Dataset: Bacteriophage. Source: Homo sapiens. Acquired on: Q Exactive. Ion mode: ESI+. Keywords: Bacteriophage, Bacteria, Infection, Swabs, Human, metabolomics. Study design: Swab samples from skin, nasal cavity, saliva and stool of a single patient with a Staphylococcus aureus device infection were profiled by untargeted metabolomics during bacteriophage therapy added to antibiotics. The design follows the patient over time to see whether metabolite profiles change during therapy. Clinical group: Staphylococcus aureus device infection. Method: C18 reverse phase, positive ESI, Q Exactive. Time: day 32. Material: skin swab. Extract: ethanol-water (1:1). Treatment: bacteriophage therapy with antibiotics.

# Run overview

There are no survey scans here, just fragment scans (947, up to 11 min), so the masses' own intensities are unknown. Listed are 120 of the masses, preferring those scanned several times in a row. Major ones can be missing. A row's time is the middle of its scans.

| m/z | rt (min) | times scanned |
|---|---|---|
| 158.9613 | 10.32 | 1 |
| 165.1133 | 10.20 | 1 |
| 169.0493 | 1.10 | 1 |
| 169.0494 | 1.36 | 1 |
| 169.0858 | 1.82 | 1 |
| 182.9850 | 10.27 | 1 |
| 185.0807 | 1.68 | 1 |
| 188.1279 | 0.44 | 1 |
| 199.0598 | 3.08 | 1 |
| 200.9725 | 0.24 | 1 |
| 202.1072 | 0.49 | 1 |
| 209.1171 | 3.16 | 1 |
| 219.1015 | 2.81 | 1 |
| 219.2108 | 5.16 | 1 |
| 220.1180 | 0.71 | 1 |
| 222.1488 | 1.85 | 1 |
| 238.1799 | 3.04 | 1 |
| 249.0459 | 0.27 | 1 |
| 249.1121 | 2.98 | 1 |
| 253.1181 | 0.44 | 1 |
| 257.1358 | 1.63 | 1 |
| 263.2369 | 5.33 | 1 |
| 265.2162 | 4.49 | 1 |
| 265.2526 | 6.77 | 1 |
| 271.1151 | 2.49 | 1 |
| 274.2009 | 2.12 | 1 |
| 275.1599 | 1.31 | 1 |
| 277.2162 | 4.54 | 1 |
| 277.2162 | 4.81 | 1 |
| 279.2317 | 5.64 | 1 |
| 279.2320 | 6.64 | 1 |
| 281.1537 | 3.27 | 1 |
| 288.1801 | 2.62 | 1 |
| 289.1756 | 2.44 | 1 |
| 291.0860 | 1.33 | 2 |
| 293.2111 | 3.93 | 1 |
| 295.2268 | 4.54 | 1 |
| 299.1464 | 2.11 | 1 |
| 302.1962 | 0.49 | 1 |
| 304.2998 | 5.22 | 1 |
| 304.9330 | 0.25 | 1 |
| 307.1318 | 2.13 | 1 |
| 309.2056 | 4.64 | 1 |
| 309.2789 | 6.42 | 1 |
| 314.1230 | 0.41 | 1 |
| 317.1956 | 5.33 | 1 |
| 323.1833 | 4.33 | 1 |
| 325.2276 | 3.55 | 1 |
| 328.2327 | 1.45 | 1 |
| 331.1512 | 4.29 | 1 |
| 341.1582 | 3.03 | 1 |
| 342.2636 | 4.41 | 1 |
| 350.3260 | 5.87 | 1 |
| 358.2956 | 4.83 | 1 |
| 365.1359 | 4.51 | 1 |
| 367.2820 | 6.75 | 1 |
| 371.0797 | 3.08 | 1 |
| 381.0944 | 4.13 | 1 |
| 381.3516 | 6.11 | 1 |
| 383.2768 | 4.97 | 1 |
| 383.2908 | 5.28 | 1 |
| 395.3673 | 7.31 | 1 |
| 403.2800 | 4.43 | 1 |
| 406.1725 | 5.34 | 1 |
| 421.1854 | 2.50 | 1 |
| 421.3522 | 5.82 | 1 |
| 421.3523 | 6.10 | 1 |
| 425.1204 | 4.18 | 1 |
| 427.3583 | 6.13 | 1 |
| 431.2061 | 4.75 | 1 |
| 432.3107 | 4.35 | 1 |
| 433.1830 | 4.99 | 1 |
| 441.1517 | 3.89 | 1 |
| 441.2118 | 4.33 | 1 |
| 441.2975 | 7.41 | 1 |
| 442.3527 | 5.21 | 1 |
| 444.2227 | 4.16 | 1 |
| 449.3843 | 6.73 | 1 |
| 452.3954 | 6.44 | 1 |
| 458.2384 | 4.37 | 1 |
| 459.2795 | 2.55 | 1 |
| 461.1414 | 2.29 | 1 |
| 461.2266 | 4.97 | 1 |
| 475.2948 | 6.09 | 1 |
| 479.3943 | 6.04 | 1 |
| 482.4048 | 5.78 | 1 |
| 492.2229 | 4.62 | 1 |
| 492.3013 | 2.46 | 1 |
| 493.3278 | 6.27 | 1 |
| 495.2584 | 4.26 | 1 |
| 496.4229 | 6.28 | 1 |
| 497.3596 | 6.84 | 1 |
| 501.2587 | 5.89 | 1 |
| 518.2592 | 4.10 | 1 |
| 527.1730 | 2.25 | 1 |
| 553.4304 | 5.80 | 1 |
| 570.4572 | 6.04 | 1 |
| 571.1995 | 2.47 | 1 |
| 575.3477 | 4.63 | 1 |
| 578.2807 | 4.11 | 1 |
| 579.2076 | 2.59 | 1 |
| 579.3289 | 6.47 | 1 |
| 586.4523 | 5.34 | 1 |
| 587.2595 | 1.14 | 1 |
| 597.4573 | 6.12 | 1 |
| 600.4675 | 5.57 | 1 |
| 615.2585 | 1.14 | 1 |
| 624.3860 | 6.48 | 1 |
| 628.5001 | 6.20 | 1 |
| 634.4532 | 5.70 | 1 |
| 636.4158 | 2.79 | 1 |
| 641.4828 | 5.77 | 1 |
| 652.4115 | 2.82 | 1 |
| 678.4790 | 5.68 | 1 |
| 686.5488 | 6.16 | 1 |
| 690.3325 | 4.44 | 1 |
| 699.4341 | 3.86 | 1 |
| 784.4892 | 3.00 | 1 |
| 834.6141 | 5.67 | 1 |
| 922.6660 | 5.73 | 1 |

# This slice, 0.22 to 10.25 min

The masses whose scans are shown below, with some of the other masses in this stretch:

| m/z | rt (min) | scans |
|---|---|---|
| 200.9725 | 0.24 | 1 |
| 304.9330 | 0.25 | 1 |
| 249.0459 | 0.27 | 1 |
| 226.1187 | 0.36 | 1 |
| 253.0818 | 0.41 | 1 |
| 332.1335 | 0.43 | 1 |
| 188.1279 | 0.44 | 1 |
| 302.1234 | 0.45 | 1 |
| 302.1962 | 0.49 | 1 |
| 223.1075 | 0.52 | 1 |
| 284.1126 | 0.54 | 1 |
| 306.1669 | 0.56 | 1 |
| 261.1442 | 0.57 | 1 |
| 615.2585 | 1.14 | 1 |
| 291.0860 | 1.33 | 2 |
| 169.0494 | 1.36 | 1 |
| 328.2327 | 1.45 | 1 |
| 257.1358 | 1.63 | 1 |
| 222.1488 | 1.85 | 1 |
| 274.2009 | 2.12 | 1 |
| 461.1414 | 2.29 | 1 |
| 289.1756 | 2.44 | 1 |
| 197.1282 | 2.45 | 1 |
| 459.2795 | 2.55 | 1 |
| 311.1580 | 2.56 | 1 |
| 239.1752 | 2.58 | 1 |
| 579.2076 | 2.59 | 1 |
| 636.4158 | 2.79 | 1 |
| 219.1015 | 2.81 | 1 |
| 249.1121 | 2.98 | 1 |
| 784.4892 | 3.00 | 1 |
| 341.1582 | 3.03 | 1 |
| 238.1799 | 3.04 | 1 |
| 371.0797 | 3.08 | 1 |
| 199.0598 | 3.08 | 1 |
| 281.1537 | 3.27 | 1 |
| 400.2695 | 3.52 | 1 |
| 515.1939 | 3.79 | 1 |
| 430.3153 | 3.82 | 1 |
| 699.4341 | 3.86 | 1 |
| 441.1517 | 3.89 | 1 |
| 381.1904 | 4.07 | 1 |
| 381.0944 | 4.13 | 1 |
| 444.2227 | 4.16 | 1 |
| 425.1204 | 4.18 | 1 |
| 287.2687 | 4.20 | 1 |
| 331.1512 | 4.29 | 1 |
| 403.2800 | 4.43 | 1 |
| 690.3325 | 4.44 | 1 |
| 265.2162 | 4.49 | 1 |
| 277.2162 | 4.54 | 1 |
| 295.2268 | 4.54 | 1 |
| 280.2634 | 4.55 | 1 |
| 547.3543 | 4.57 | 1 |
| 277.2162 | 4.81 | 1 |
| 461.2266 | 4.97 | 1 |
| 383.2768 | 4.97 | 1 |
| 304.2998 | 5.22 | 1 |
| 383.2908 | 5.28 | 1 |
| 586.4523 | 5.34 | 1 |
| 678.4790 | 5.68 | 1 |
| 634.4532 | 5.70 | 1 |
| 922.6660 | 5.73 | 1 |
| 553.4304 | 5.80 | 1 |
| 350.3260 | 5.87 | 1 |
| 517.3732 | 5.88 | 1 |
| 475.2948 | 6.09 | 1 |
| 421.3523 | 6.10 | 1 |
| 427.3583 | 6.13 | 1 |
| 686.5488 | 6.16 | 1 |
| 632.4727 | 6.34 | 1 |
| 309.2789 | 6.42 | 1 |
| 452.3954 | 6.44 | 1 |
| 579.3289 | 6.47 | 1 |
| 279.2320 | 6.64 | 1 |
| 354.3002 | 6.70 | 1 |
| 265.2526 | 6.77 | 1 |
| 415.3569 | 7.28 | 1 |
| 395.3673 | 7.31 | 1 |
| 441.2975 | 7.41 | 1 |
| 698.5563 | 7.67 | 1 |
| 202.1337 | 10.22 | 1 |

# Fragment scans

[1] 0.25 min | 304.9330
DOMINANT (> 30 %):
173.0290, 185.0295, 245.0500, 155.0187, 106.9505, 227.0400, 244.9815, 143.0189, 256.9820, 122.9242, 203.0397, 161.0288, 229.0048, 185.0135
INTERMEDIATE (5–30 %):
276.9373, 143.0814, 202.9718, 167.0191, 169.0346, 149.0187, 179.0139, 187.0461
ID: Losses from the precursor: CO to 276.9373.

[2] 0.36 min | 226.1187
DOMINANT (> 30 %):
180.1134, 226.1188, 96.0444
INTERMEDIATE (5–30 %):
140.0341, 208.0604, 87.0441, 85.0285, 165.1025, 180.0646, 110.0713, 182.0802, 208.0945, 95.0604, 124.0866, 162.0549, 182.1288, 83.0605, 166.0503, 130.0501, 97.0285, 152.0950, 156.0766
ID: Likely formula C10H15N3O3 ([M+H]+, ion C10H16N3O3+). Likely class: Carboxylic acids and derivatives.
Peak formulas, by exact mass: 83.0605 C4H7N2+; 85.0285 C4H5O2+; 87.0441 C4H7O2+; 95.0604 C5H7N2+; 96.0444 C5H6NO+; 97.0285 C5H5O2+; 110.0713 C5H8N3+; 124.0866 C6H10N3+; 130.0501 C5H8NO3+; 140.0341 C6H6NO3+; 156.0766 C6H10N3O2+; 162.0549 C9H8NO2+; 165.1025 C9H13N2O+; 166.0503 C8H8NO3+; 180.0646 C9H10NO3+; 180.1134 C9H14N3O+; 182.1288 C9H16N3O+; 226.1188 precursor
Chance of each structure for C10H15N3O3 [M+H]+: His-C4:0, CCCC(=O)NC(Cc1ncc[nH]1)C(=O)O (29%); none of these (71%)

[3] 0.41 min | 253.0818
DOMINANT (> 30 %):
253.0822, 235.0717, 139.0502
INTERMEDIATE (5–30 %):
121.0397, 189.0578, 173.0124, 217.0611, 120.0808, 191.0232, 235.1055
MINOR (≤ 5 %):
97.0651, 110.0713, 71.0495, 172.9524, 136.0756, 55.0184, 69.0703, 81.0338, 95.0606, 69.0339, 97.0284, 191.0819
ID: Best ion formula, uncertain: C11H13N2O5+.
Peak formulas, by exact mass: 55.0184 C3H3O+; 69.0339 C4H5O+; 69.0703 C5H9+; 71.0495 C4H7O+; 81.0338 C5H5O+; 95.0606 C5H7N2+; 97.0284 C5H5O2+; 97.0651 C6H9O+; 120.0808 C8H10N+; 121.0397 C6H5N2O+; 136.0756 C8H10NO+; 139.0502 C6H7N2O2+; 217.0611 C11H9N2O3+; 235.0717 C11H11N2O4+; 253.0822 precursor

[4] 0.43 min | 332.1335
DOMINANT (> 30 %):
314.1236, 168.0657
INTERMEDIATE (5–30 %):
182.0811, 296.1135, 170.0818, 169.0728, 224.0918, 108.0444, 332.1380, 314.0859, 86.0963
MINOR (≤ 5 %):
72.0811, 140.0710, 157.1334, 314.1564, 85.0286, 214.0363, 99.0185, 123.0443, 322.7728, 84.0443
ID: Likely formula C14H21NO8 ([M+H]+, ion C14H22NO8+).
Peak formulas, by exact mass: 72.0811 C4H10N+; 86.0963 C5H12N+; 108.0444 C6H6NO+; 140.0710 C7H10NO2+; 168.0657 C8H10NO3+; 169.0728 C8H11NO3+•; 170.0818 C8H12NO3+; 182.0811 C9H12NO3+; 224.0918 C11H14NO4+; 296.1135 C14H18NO6+; 314.1236 C14H20NO7+; 332.1380 precursor

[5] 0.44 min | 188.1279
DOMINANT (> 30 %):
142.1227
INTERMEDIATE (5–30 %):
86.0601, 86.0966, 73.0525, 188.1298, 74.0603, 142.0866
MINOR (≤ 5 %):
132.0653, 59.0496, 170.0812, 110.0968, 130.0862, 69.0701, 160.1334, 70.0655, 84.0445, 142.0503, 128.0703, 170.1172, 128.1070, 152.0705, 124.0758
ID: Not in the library, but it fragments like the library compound (CCC(=O)NC(C(=O)O)C(C)C) offset by +14.0157 = +CH2. So [M+H]+ of C9H17NO3. The formula is firmer than the structure.
Peak formulas, by exact mass: 69.0701 C5H9+; 70.0655 C4H8N+; 74.0603 C3H8NO+; 84.0445 C4H6NO+; 86.0601 C4H8NO+; 86.0966 C5H12N+; 124.0758 C7H10NO+; 128.0703 C6H10NO2+; 128.1070 C7H14NO+; 130.0862 C6H12NO2+; 132.0653 C5H10NO3+; 142.0866 C7H12NO2+; 142.1227 C8H16NO+; 160.1334 C8H18NO2+; 170.1172 C9H16NO2+; 188.1298 precursor

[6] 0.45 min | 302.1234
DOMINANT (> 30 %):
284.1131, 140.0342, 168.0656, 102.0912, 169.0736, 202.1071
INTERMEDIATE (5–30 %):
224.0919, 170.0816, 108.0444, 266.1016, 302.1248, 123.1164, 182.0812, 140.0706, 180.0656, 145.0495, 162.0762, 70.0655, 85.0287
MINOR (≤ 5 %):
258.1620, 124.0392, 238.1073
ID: Likely formula C13H19NO7 ([M+H]+, ion C13H20NO7+).
Peak formulas, by exact mass: 70.0655 C4H8N+; 85.0287 C4H5O2+; 102.0912 C5H12NO+; 108.0444 C6H6NO+; 123.1164 C9H15+; 140.0342 C6H6NO3+; 140.0706 C7H10NO2+; 145.0495 C6H9O4+; 162.0762 C6H12NO4+; 168.0656 C8H10NO3+; 169.0736 C8H11NO3+•; 170.0816 C8H12NO3+; 180.0656 C9H10NO3+; 182.0812 C9H12NO3+; 202.1071 C9H16NO4+; 224.0919 C11H14NO4+; 266.1016 C13H16NO5+; 284.1131 C13H18NO6+; 302.1248 precursor

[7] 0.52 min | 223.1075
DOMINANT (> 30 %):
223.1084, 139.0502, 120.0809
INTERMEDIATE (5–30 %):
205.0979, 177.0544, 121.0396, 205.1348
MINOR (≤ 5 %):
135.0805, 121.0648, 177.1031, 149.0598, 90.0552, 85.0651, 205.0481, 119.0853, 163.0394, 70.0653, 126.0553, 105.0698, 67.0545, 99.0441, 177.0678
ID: Likely formula C11H14N2O3 ([M+H]+, ion C11H15N2O3+). Likely class: Carboxylic acids and derivatives.
Peak formulas, by exact mass: 120.0809 C8H10N+; 121.0396 C6H5N2O+; 121.0648 C8H9O+; 135.0805 C9H11O+; 139.0502 C6H7N2O2+; 177.0544 C10H9O3+; 177.1031 C10H13N2O+; 205.0979 C11H13N2O2+; 223.1084 precursor
Chance of each structure for C11H14N2O3 [M+H]+: Glycyl-phenylalanine, NCC(=O)NC(Cc1ccccc1)C(=O)O (25%); 2-(pentanoylamino)pyridine-3-carboxylic acid, CCCCC(=O)Nc1ncccc1C(=O)O (3%); none of these (72%)

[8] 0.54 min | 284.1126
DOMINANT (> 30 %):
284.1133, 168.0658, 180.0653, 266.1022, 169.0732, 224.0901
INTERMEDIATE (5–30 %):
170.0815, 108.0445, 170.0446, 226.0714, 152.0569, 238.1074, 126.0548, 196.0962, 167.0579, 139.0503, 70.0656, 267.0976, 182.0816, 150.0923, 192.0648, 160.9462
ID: Ion formula C13H18NO6+; adduct and structure open.
Peak formulas, by exact mass: 70.0656 C4H8N+; 108.0445 C6H6NO+; 126.0548 C6H8NO2+; 150.0923 C9H12NO+; 167.0579 C8H9NO3+•; 168.0658 C8H10NO3+; 169.0732 C8H11NO3+•; 170.0446 C7H8NO4+; 170.0815 C8H12NO3+; 180.0653 C9H10NO3+; 182.0816 C9H12NO3+; 192.0648 C10H10NO3+; 196.0962 C10H14NO3+; 226.0714 C10H12NO5+; 238.1074 C12H16NO4+; 266.1022 C13H16NO5+; 284.1133 precursor

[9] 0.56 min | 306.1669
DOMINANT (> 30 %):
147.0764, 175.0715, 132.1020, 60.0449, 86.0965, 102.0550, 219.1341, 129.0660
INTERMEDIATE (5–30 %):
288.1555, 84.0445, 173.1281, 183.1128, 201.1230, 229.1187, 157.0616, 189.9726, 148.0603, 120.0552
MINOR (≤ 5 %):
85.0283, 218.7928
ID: Likely formula C12H23N3O6 ([M+H]+, ion C12H24N3O6+).
Peak formulas, by exact mass: 60.0449 C2H6NO+; 84.0445 C4H6NO+; 85.0283 C4H5O2+; 86.0965 C5H12N+; 102.0550 C4H8NO2+; 120.0552 C6H6N3+; 129.0660 C5H9N2O2+; 132.1020 C6H14NO2+; 147.0764 C5H11N2O3+; 148.0603 C5H10NO4+; 157.0616 C6H9N2O3+; 173.1281 C8H17N2O2+; 175.0715 C6H11N2O4+; 183.1128 C9H15N2O2+; 201.1230 C9H17N2O3+; 219.1341 C9H19N2O4+; 229.1187 C10H17N2O4+; 288.1555 C12H22N3O5+
Chance of each structure for C12H23N3O6 [M+H]+: Ser-Ser-Leu, CC(C)CC(NC(=O)C(CO)NC(=O)C(N)CO)C(=O)O (49%); Ser-Ser-Ile, CCC(C)C(NC(=O)C(CO)NC(=O)C(N)CO)C(=O)O (10%); none of these (41%)

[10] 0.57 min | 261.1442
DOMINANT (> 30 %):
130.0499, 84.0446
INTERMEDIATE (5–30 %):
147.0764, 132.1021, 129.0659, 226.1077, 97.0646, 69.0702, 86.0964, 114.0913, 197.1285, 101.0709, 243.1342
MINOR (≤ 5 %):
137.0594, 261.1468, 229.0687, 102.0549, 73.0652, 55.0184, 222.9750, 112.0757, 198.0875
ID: Likely formula C11H20N2O5 ([M+H]+, ion C11H21N2O5+). Likely class: Carboxylic acids and derivatives.
Peak formulas, by exact mass: 69.0702 C5H9+; 84.0446 C4H6NO+; 86.0964 C5H12N+; 97.0646 C6H9O+; 101.0709 C4H9N2O+; 102.0549 C4H8NO2+; 114.0913 C6H12NO+; 129.0659 C5H9N2O2+; 130.0499 C5H8NO3+; 132.1021 C6H14NO2+; 137.0594 C8H9O2+; 147.0764 C5H11N2O3+; 197.1285 C10H17N2O2+; 226.1077 C11H16NO4+; 243.1342 C11H19N2O4+; 261.1468 precursor

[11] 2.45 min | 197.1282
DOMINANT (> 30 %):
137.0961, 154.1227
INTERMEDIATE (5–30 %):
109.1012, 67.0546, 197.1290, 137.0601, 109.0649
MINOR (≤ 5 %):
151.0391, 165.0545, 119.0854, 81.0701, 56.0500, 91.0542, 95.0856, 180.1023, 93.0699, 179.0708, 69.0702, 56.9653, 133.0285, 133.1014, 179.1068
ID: Likely formula C10H16N2O2 ([M+H]+, ion C10H17N2O2+).
Peak formulas, by exact mass: 67.0546 C5H7+; 109.0649 C7H9O+; 109.1012 C8H13+; 137.0601 C8H9O2+; 137.0961 C9H13O+; 154.1227 C9H16NO+; 197.1290 precursor

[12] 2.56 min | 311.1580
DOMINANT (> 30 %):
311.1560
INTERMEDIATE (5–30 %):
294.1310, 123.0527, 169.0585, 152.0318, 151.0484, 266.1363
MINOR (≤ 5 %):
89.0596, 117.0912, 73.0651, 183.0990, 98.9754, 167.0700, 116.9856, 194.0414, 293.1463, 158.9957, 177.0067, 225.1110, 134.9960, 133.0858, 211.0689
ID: Level 3: related to the [M+Na]+ ion of 3-hydroxylauroyl glutamine, CCCCCCCCCC(O)CC(=O)NC(CCC(N)=O)C(=O)O, with -C4H8 (-56.0626 Da). Formula C13H24N2O5, [M+Na]+. The scaffold is a hypothesis.
Peak formulas, by exact mass: 123.0527 C4H8N2NaO+; 151.0484 C5H8N2NaO2+; 152.0318 C5H7NNaO3+; 169.0585 C5H10N2NaO3+; 183.0990 C8H16NaO3+; 211.0689 C7H12N2NaO4+; 266.1363 C12H21NNaO4+; 293.1463 C13H22N2NaO4+; 294.1310 C13H21NNaO5+; 311.1560 precursor

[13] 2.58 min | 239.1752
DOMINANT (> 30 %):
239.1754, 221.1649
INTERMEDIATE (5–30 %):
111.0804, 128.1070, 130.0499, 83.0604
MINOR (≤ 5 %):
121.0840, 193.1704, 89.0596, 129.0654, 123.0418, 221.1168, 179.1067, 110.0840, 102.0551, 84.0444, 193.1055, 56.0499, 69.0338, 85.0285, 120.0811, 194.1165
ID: Best ion formula, uncertain: C13H23N2O2+.
Peak formulas, by exact mass: 83.0604 C4H7N2+; 111.0804 C7H11O+; 128.1070 C7H14NO+; 129.0654 C5H9N2O2+; 193.1704 C12H21N2+; 221.1649 C13H21N2O+; 239.1754 precursor

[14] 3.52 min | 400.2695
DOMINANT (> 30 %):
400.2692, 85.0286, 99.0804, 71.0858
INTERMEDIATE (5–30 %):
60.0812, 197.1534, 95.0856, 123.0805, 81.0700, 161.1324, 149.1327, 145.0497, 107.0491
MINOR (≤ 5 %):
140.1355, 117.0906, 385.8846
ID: Level 3: CAR 14:2;O2 | C21H37NO6 | [M+H]+.
Peak formulas, by exact mass: 60.0812 C3H10N+; 71.0858 C5H11+; 81.0700 C6H9+; 85.0286 C4H5O2+; 95.0856 C7H11+; 99.0804 C6H11O+; 107.0491 C7H7O+; 117.0906 C6H13O2+; 123.0805 C8H11O+; 145.0497 C6H9O4+; 149.1327 C11H17+; 161.1324 C12H17+; 197.1534 C12H21O2+; 400.2692 precursor

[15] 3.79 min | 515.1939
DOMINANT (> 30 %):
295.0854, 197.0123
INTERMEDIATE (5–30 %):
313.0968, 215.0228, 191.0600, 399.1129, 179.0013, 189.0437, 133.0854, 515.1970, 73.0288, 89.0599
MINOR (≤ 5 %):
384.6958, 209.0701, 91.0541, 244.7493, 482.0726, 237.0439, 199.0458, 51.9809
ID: Best formula C23H29F3N4O4S as [M+H]+; not identified further.
Peak formulas, by exact mass: 73.0288 C3H5O2+; 91.0541 C7H7+; 215.0228 C6H7N4O3S+; 295.0854 C12H15N4O3S+; 313.0968 C12H17N4O4S+; 399.1129 C22H18F3N2S+; 515.1970 precursor

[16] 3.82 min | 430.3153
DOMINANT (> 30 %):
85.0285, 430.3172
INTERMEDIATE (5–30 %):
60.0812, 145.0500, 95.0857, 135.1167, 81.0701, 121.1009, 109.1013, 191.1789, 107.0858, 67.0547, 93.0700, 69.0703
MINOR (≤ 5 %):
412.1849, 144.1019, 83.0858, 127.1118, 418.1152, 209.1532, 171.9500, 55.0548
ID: CAR 16:1;O2, C23H43NO6, [M+H]+; acylcarnitine by its class-specific fragments.
Peak formulas, by exact mass: 60.0812 C3H10N+; 67.0547 C5H7+; 69.0703 C5H9+; 81.0701 C6H9+; 83.0858 C6H11+; 85.0285 C4H5O2+; 93.0700 C7H9+; 95.0857 C7H11+; 107.0858 C8H11+; 109.1013 C8H13+; 121.1009 C9H13+; 127.1118 C8H15O+; 135.1167 C10H15+; 144.1019 C7H14NO2+; 145.0500 C6H9O4+; 191.1789 C14H23+; 430.3172 precursor

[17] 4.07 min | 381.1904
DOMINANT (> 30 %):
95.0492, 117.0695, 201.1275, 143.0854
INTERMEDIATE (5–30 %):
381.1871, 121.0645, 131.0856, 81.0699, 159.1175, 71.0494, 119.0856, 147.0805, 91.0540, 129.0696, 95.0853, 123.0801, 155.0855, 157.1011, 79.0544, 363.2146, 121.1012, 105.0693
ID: Likely formula C20H28O7 ([M+H]+, ion C20H29O7+).
Peak formulas, by exact mass: 71.0494 C4H7O+; 79.0544 C6H7+; 81.0699 C6H9+; 91.0540 C7H7+; 95.0492 C6H7O+; 95.0853 C7H11+; 105.0693 C8H9+; 117.0695 C9H9+; 119.0856 C9H11+; 121.0645 C8H9O+; 121.1012 C9H13+; 123.0801 C8H11O+; 129.0696 C10H9+; 131.0856 C10H11+; 143.0854 C11H11+; 147.0805 C10H11O+; 155.0855 C12H11+; 157.1011 C12H13+; 159.1175 C12H15+; 201.1275 C14H17O+; 381.1871 precursor

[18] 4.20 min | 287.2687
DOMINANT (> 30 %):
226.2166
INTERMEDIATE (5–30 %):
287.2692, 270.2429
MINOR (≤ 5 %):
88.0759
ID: Likely formula C16H34N2O2 ([M+H]+, ion C16H35N2O2+).
Peak formulas, by exact mass: 226.2166 C14H28NO+; 270.2429 C16H32NO2+; 287.2692 precursor
Chance of each structure for C16H34N2O2 [M+H]+: N-[2-(2-hydroxyethylamino)ethyl]dodecanamide, CCCCCCCCCCCC(=O)NCCNCCO (23%); none of these (77%)

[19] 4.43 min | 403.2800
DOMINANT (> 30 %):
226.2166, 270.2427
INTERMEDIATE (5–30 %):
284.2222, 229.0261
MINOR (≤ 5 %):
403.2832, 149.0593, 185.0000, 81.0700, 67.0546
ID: Likely formula C20H38N2O6 ([M+H]+, ion C20H39N2O6+).
Peak formulas, by exact mass: 226.2166 C14H28NO+; 270.2427 C16H32NO2+; 284.2222 C16H30NO3+; 403.2832 precursor
Chance of each structure for C20H38N2O6 [M+H]+: CCCCCCCCCCCC(=O)N(CCO)CCN(CC(=O)O)CC(=O)O (28%); CCCCCCCCCCCC(=O)NCCN(CCOCC(=O)O)CC(=O)O (8%); none of these (64%)

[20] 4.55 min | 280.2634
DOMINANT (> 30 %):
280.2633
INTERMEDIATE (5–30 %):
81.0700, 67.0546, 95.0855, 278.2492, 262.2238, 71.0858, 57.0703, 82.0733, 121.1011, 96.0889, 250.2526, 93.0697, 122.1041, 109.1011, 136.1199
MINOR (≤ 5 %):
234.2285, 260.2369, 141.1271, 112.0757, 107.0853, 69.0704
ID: Ion formula C18H34NO+; adduct and structure open.
Peak formulas, by exact mass: 57.0703 C4H9+; 67.0546 C5H7+; 69.0704 C5H9+; 71.0858 C5H11+; 81.0700 C6H9+; 93.0697 C7H9+; 95.0855 C7H11+; 107.0853 C8H11+; 109.1011 C8H13+; 112.0757 C6H10NO+; 121.1011 C9H13+; 141.1271 C9H17O+; 250.2526 C17H32N+; 280.2633 precursor

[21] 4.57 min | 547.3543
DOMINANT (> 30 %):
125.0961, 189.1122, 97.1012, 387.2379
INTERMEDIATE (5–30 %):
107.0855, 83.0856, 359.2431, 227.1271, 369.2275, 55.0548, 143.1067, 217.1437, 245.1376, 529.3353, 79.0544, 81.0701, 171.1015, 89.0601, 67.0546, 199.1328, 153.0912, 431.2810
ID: C23H54FN4O5P2+ fits the precursor's mass; [M+H]+ of C23H53FN4O5P2. Structure not assigned.
Peak formulas, by exact mass: 55.0548 C4H7+; 67.0546 C5H7+; 81.0701 C6H9+; 83.0856 C6H11+; 97.1012 C7H13+; 107.0855 C8H11+; 143.1067 C8H15O2+; 153.0912 C9H13O2+; 431.2810 C18H45N2O5P2+

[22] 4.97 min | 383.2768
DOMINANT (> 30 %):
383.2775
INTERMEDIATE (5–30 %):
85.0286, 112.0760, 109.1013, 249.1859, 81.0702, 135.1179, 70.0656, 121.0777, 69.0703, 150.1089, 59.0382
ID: By mass alone: 112.0760 C6H10NO+, 109.1013 C8H13+, 85.0286 C4H5O2+, 81.0702 C6H9+, 69.0703 C5H9+.

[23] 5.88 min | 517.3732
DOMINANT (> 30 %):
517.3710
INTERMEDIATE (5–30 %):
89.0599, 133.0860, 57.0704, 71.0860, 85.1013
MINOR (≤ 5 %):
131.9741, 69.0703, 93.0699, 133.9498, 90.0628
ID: Best ion formula, uncertain: C28H53O8+.
Peak formulas, by exact mass: 57.0704 C4H9+; 69.0703 C5H9+; 71.0860 C5H11+; 85.1013 C6H13+; 93.0699 C7H9+; 517.3710 precursor
Chance of each structure: CCCCCCCCCCCC(=O)OCCOCCOCCOCCOCCOCCOCCOCCO as [M+H-2H2O]+ (11%); C=C(C)C(=O)OCCCCCCCCCCCCCCCC(=O)OCCOCCOCCOCCO as [M+H]+ (3%); none of these (86%)

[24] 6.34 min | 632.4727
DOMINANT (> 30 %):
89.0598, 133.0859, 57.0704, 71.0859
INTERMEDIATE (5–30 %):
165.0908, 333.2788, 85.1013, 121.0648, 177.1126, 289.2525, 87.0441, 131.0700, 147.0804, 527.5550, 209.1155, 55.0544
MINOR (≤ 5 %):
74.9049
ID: Likely formula C34H62O9 ([M+NH4]+, ion C34H66NO9+).
Peak formulas, by exact mass: 55.0544 C4H7+; 57.0704 C4H9+; 71.0859 C5H11+; 85.1013 C6H13+; 87.0441 C4H7O2+; 121.0648 C8H9O+; 131.0700 C6H11O3+; 147.0804 C10H11O+; 165.0908 C10H13O2+; 289.2525 C20H33O+; 333.2788 C22H37O2+

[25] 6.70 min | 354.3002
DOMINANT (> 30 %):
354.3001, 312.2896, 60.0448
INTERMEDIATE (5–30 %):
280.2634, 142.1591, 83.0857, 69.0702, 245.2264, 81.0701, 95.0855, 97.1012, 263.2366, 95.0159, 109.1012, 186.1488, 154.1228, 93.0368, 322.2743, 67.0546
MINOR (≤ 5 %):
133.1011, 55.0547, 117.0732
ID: Ion formula C21H40NO3+; adduct and structure open.
Peak formulas, by exact mass: 55.0547 C4H7+; 60.0448 C2H6NO+; 67.0546 C5H7+; 69.0702 C5H9+; 81.0701 C6H9+; 83.0857 C6H11+; 95.0855 C7H11+; 97.1012 C7H13+; 109.1012 C8H13+; 133.1011 C10H13+; 142.1591 C9H20N+; 154.1228 C9H16NO+; 186.1488 C10H20NO2+; 245.2264 C18H29+; 263.2366 C18H31O+; 280.2634 C18H34NO+; 312.2896 C19H38NO2+; 322.2743 C20H36NO2+; 354.3001 precursor

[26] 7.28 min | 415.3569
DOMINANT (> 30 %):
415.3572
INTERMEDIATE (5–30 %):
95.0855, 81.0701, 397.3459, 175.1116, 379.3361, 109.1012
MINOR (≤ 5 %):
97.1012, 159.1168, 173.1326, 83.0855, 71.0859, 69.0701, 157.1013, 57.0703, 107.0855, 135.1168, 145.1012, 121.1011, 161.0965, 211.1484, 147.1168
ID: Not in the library, but it fragments like 7-Oxocholesterol (CC(C)CCCC(C)C1CCC2C3C(=O)C=C4CC(O)CCC4(C)C3CCC12C) offset by +14.0157 = +CH2. Likely C28H46O2, observed as [M+H]+. Most simply one more CH2 (methylated form or homolog), position undetermined. The scaffold is a hypothesis.
Peak formulas, by exact mass: 57.0703 C4H9+; 69.0701 C5H9+; 71.0859 C5H11+; 81.0701 C6H9+; 83.0855 C6H11+; 95.0855 C7H11+; 97.1012 C7H13+; 107.0855 C8H11+; 109.1012 C8H13+; 121.1011 C9H13+; 135.1168 C10H15+; 145.1012 C11H13+; 147.1168 C11H15+; 157.1013 C12H13+; 159.1168 C12H15+; 161.0965 C11H13O+; 173.1326 C13H17+; 175.1116 C12H15O+; 211.1484 C16H19+; 379.3361 C28H43+; 397.3459 C28H45O+; 415.3572 precursor

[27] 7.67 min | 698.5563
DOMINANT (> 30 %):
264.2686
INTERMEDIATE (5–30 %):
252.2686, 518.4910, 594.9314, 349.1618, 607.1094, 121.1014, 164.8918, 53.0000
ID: Lipid: HexCer 18:1;O2/16:1 (C40H75NO8, [M+H]+).
Peak formulas, by exact mass: 121.1014 C9H13+; 252.2686 C17H34N+; 264.2686 C18H34N+

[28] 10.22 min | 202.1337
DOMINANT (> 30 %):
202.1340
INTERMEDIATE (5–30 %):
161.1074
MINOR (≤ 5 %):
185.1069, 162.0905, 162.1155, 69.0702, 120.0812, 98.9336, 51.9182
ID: Ion formula C12H16N3+; adduct and structure open.
Peak formulas, by exact mass: 69.0702 C5H9+; 120.0812 C8H10N+; 161.1074 C10H13N2+; 162.1155 C10H14N2+•; 185.1069 C12H13N2+; 202.1340 precursor

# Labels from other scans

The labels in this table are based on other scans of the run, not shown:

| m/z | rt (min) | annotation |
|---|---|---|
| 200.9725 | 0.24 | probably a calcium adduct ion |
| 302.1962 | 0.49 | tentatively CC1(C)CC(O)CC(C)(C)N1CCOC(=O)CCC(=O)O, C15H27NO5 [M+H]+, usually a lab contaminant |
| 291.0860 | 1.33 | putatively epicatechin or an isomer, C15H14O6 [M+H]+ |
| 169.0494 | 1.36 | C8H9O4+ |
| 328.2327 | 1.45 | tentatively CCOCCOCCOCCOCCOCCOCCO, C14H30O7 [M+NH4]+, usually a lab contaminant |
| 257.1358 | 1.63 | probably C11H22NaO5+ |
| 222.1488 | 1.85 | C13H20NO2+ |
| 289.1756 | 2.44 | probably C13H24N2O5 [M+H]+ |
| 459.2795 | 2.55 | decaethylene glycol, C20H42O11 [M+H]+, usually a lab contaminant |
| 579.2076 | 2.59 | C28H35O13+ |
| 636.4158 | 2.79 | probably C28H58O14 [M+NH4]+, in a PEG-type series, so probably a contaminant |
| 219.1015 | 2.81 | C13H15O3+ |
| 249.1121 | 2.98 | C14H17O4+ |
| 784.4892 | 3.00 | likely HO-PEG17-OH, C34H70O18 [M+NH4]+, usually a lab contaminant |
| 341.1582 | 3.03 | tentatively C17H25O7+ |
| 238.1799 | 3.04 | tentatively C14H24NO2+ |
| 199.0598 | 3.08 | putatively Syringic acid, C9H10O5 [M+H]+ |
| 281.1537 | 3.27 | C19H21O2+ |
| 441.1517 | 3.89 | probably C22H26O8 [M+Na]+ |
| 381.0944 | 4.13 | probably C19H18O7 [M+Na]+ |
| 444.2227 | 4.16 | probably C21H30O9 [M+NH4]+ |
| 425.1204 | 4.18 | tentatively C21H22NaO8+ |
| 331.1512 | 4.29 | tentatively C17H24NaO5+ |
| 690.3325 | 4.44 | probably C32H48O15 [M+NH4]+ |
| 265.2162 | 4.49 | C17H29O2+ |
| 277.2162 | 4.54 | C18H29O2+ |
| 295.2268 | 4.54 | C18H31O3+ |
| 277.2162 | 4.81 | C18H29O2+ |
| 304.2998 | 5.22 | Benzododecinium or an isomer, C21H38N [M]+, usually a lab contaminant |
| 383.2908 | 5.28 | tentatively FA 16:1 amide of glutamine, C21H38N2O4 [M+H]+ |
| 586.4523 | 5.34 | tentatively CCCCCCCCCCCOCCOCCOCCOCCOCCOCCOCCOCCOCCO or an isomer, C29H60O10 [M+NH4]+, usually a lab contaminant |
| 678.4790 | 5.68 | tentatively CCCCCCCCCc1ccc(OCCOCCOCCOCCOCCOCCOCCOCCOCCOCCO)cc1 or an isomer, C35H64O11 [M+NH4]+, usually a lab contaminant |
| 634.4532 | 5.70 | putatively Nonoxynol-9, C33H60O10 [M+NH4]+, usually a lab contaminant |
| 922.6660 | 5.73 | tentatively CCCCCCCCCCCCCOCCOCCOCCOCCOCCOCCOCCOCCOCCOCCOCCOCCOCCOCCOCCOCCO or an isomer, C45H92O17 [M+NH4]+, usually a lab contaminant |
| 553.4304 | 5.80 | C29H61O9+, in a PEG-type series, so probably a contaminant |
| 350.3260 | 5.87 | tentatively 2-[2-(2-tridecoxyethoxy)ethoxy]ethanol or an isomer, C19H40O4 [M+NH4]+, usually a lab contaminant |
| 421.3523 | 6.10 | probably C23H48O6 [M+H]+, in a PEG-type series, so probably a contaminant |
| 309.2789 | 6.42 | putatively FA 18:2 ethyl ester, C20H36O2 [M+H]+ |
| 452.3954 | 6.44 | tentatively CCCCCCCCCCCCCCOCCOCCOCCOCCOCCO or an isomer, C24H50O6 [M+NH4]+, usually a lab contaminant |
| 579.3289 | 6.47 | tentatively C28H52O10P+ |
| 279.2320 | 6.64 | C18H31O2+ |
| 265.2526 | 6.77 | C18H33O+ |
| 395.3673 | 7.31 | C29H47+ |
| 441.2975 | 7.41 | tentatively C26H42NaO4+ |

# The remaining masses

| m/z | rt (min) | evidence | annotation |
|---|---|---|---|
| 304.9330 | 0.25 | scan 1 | unlabelled |
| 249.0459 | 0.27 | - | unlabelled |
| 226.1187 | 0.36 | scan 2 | probably C10H15N3O3 [M+H]+ |
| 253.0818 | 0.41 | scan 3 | tentatively C11H13N2O5+ |
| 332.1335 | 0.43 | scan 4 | probably C14H21NO8 [M+H]+ |
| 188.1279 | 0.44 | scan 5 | probably C9H17NO3 [M+H]+ |
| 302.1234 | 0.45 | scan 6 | probably C13H19NO7 [M+H]+ |
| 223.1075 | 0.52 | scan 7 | probably C11H14N2O3 [M+H]+ |
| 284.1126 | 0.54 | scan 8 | C13H18NO6+ |
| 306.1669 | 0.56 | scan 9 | probably C12H23N3O6 [M+H]+ |
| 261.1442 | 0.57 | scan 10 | probably C11H20N2O5 [M+H]+ |
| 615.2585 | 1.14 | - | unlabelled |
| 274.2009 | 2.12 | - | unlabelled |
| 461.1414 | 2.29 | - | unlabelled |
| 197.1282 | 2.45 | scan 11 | probably C10H16N2O2 [M+H]+ |
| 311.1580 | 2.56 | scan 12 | probably C13H24N2O5 [M+Na]+ |
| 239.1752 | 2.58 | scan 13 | tentatively C13H23N2O2+ |
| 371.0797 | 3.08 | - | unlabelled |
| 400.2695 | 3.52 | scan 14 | CAR 14:2;O2, C21H37NO6 [M+H]+ |
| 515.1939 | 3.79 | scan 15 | probably C23H29F3N4O4S [M+H]+ |
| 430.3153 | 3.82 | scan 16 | CAR 16:1;O2, C23H43NO6 [M+H]+ |
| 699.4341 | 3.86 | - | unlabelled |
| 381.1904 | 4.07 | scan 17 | probably C20H28O7 [M+H]+ |
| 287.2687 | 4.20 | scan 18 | probably C16H34N2O2 [M+H]+ |
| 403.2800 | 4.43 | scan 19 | probably C20H38N2O6 [M+H]+ |
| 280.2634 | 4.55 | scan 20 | C18H34NO+ |
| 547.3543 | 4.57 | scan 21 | probably C23H53FN4O5P2 [M+H]+ |
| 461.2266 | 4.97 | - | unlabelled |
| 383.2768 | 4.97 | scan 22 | unlabelled |
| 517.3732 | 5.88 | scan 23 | tentatively C28H53O8+ |
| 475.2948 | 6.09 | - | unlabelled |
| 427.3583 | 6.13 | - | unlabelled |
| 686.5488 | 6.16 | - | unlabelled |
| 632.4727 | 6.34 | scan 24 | probably C34H62O9 [M+NH4]+ |
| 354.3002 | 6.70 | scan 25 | C21H40NO3+ |
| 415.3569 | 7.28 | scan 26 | probably C28H46O2 [M+H]+ |
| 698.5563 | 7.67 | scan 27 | HexCer 18:1;O2/16:1, C40H75NO8 [M+H]+ |
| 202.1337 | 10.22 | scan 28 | C12H16N3+ |